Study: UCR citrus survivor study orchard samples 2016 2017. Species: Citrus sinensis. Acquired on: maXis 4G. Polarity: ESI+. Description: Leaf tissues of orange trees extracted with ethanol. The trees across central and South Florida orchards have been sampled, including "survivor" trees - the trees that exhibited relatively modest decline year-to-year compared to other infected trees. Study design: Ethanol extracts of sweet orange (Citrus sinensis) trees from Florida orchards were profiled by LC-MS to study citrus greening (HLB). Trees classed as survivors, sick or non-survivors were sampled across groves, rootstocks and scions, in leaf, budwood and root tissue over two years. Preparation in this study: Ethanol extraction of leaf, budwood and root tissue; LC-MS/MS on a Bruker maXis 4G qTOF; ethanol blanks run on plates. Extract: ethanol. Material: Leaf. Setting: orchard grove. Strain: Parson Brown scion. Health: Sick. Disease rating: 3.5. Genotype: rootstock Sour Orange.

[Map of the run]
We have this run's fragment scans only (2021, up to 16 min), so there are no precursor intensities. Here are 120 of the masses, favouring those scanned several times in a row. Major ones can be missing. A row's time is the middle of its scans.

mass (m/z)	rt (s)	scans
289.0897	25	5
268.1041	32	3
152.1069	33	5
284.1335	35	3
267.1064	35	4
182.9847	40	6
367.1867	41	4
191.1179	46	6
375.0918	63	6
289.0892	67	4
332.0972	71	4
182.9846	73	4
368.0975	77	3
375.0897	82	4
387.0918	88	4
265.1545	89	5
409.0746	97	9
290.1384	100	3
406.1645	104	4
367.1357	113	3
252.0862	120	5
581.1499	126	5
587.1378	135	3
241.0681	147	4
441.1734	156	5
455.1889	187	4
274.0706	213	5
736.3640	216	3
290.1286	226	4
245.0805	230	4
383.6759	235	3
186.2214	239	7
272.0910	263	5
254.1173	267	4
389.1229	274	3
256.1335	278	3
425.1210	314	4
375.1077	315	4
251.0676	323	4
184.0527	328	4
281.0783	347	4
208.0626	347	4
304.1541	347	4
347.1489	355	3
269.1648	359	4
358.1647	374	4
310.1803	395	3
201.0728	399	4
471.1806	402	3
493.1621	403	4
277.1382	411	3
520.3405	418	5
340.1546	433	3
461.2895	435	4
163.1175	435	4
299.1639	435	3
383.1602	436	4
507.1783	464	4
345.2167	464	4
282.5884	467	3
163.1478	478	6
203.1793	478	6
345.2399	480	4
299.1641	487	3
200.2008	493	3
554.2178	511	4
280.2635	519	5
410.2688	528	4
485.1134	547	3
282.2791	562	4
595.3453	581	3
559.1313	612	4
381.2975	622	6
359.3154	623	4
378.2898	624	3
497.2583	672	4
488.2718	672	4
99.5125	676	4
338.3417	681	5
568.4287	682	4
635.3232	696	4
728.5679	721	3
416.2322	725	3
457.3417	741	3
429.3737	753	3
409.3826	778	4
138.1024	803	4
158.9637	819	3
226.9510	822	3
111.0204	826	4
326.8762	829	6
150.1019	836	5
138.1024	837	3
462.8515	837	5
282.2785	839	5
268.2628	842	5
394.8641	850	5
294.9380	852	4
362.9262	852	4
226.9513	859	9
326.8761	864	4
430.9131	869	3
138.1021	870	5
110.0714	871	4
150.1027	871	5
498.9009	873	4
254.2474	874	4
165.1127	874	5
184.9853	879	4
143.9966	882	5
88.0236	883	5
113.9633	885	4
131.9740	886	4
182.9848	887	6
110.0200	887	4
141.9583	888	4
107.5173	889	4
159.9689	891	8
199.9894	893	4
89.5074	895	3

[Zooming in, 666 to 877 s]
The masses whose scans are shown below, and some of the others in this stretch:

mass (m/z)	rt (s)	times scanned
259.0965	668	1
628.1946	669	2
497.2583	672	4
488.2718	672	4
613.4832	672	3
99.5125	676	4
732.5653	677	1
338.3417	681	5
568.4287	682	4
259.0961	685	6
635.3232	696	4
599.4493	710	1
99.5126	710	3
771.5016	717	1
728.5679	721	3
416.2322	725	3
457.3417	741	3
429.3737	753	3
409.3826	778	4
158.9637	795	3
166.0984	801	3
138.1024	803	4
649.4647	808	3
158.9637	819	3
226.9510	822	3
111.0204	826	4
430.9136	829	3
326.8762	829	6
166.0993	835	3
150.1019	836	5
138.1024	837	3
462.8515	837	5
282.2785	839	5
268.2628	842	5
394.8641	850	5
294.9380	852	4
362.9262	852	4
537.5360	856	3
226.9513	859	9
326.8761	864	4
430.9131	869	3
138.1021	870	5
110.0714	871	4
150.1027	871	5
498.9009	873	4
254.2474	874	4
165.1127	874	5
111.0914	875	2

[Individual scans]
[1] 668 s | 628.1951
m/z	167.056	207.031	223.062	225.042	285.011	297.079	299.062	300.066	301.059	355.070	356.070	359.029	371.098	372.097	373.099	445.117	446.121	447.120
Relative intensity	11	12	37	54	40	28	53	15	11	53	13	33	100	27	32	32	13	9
Likely siloxane background ion.

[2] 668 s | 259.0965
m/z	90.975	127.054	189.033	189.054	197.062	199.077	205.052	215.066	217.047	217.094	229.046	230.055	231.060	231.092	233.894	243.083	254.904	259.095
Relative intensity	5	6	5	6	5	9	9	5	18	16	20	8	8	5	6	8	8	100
Ion formula probably C15H15O4+.

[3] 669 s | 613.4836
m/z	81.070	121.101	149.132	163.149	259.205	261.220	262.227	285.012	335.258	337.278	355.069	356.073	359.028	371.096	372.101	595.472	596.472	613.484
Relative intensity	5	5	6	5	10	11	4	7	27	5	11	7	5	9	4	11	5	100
Composition C39H65O5+; not identified further. This scan alone may not settle the call.

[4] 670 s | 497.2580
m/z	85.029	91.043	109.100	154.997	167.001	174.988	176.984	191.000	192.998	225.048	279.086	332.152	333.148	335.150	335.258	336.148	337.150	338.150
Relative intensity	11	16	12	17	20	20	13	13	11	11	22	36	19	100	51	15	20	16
Small ions: 85.029 C4H5O2+. Formula: undetermined. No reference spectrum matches.

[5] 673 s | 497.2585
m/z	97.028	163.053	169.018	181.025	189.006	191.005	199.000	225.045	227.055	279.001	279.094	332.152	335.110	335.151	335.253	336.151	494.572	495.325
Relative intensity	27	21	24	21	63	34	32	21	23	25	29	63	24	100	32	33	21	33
Small ions: 97.028 C5H5O2+. Formula: undetermined. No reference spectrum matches.

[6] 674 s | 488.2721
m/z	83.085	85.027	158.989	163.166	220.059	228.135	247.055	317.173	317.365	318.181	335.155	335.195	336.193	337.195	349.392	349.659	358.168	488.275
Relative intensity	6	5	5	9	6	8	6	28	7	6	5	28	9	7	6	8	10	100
Small ions: 83.085 C6H11+. Formula: undetermined. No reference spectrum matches.

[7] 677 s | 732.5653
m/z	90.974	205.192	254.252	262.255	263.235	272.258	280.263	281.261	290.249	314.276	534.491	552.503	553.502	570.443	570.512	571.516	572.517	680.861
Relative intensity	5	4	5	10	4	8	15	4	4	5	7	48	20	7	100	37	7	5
Mass differences fit C6H10O5 to 570.512, C6H12O6 to 552.503. Formula: undetermined. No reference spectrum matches.

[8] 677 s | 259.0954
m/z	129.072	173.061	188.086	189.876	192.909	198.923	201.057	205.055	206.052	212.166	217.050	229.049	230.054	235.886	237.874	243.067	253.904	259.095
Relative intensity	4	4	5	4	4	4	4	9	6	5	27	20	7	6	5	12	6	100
Ion formula probably C15H15O4+.

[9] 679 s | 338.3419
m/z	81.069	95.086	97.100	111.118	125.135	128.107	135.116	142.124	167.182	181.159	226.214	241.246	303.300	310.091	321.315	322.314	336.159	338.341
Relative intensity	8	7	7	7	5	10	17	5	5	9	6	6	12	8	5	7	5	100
A weak lead: FA 22:1 amide, C22H43NO, [M+H]+.

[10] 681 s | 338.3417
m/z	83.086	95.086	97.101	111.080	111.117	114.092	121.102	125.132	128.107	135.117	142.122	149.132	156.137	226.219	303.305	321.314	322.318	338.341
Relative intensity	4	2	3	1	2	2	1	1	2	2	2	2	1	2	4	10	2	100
A weak lead: FA 22:1 amide, C22H43NO, [M+H]+.
Assigned peaks:
- 83.086 = C6H11+
- 95.086 = C7H11+
- 97.101 = C7H13+
- 111.080 = C7H11O+
- 111.117 = C8H15+
- 114.092 = C6H12NO+
- 125.132 = C9H17+
- 128.107 = C7H14NO+
- 135.117 = C10H15+
- 142.122 = C8H16NO+
- 149.132 = C11H17+
- 156.137 = C9H18NO+
- 303.305 = C22H39+
- 321.314 = C22H41O+
- 338.341 = C22H44NO+ (precursor)

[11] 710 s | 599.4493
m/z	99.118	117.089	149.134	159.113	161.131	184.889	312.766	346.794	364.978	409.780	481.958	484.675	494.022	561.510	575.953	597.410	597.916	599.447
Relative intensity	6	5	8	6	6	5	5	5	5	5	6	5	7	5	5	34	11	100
Small ions: 159.113 C7H15N2O2+. Formula: undetermined. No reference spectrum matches.

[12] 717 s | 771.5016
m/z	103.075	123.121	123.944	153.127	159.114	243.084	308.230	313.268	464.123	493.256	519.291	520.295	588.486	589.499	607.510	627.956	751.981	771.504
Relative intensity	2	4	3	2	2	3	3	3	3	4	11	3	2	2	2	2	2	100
Small ions: 153.127 C10H17O+, 103.075 C5H11O2+. Formula: undetermined. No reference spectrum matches.

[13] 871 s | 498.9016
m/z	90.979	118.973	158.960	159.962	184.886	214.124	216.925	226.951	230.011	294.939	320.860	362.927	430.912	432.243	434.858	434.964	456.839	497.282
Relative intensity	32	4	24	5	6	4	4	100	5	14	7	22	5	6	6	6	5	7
Likely salt cluster ion.

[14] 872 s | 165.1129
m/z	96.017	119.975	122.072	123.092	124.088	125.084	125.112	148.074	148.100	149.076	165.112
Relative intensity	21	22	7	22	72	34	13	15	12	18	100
Composition C8H13N4+; not identified further. This scan alone may not settle the call.

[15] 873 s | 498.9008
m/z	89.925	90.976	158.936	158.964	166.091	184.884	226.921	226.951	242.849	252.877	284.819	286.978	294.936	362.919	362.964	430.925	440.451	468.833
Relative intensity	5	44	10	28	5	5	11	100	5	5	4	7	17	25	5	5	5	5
Likely salt cluster ion.

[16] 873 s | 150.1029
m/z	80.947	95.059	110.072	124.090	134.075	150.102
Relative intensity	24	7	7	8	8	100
Ion formula probably C8H12N3+. This scan alone may not settle the call.

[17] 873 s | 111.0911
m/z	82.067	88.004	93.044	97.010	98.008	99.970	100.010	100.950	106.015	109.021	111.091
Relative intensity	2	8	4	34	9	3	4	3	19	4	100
Ion formula probably C6H11N2+. This scan alone may not settle the call.

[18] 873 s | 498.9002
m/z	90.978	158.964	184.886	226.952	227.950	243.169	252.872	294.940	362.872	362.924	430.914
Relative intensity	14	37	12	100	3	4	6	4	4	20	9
Likely salt cluster ion.

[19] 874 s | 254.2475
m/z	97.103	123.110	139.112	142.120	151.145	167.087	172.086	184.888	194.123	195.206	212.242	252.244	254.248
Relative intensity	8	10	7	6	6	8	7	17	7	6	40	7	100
Composition C16H32NO+; not identified further. This scan alone may not settle the call.

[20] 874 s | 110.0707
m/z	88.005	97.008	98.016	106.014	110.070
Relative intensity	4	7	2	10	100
Composition C5H8N3+; not identified further. This scan alone may not settle the call.

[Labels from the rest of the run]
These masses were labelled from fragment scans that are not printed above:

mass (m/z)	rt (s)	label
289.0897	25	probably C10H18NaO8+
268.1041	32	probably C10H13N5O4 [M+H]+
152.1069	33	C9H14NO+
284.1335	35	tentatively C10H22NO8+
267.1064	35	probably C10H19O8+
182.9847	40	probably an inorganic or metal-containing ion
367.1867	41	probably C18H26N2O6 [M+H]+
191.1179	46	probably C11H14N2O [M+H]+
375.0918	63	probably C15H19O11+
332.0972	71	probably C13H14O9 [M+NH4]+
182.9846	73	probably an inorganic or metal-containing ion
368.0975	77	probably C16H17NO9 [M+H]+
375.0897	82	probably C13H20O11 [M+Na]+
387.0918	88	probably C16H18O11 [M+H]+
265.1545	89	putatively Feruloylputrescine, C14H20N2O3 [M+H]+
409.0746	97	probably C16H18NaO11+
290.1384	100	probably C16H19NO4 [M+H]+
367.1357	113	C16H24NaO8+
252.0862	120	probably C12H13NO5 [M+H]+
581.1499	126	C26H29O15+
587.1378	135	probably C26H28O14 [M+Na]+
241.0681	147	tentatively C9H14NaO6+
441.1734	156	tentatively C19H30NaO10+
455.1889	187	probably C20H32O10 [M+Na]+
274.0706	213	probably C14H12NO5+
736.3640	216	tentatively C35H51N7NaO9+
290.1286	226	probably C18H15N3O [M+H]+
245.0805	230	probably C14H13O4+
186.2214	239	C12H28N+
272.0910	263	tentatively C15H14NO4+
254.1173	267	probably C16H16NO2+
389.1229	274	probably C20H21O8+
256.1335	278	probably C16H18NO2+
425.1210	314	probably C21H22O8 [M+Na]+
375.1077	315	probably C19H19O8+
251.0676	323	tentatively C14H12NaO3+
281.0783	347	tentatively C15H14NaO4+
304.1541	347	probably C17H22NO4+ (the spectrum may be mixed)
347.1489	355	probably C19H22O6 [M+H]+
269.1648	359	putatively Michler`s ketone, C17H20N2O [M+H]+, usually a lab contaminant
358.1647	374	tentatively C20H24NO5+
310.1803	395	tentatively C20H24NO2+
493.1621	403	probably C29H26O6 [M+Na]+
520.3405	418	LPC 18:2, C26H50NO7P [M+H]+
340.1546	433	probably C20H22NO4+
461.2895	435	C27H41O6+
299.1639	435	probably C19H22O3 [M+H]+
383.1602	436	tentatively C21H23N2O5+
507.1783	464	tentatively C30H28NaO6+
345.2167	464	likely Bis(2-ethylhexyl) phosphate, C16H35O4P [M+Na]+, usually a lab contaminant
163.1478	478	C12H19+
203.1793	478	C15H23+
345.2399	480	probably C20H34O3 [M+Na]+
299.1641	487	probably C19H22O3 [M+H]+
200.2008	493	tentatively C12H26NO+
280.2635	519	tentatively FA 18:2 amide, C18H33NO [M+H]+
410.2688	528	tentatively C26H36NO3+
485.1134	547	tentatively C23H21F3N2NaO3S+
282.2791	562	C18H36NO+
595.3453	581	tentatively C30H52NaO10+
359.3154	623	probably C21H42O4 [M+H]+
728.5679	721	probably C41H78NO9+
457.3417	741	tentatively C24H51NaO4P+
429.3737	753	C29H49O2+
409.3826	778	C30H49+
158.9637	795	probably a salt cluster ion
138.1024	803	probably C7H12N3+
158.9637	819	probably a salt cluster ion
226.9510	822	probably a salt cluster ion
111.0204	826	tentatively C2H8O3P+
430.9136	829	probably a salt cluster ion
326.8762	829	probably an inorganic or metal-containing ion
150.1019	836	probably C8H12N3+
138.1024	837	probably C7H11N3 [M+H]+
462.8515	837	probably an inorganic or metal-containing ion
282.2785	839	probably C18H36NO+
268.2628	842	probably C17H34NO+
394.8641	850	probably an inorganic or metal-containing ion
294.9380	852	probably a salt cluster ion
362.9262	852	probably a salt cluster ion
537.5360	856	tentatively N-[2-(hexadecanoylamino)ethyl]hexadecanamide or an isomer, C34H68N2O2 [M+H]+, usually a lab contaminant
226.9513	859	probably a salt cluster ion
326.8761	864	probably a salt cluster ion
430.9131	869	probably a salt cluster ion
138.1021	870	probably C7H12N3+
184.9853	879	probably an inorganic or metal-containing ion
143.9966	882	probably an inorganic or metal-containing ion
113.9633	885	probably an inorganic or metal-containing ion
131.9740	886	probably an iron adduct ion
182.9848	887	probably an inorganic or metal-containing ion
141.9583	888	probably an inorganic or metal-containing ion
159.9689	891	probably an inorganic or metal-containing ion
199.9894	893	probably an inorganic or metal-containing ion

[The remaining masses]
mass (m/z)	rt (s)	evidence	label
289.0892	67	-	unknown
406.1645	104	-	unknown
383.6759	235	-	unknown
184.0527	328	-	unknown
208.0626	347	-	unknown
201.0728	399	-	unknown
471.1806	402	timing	probably [M+H]+ of the molecule that gives 493.1621 (C29H26O6)
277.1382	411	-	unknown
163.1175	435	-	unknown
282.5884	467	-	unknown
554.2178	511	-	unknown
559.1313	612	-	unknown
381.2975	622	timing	probably [M+Na]+ of the molecule that gives 359.3154 (C21H42O4)
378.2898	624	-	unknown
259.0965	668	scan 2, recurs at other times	tentatively C15H15O4+ (perhaps background, or a peak's tail)
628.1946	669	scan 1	probably a siloxane background ion
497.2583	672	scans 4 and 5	unknown
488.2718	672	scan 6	unknown
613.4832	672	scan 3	probably C39H65O5+
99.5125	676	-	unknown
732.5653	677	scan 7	unknown
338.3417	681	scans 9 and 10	tentatively FA 22:1 amide, C22H43NO [M+H]+, usually a lab contaminant
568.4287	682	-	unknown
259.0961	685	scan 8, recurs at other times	tentatively C15H15O4+ (perhaps background, or a peak's tail)
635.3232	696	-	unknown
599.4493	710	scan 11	unknown
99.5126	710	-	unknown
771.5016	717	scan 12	unknown
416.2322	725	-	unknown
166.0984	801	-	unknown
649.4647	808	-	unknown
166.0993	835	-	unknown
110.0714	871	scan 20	probably C5H8N3+
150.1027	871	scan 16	tentatively C8H12N3+
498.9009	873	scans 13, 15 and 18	probably a salt cluster ion
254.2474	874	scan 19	probably C16H32NO+
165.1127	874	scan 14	probably C8H13N4+
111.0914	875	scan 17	tentatively C6H11N2+
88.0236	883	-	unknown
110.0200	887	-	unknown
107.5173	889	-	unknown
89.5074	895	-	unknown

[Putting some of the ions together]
- At 403 s, 2 masses probably come from one molecule, C29H26O6: 493.1621 [M+Na]+ and 471.1806 [M+H]+.
- At 623 s, 2 masses probably come from one molecule, C21H42O4: 359.3154 [M+H]+ and 381.2975 [M+Na]+.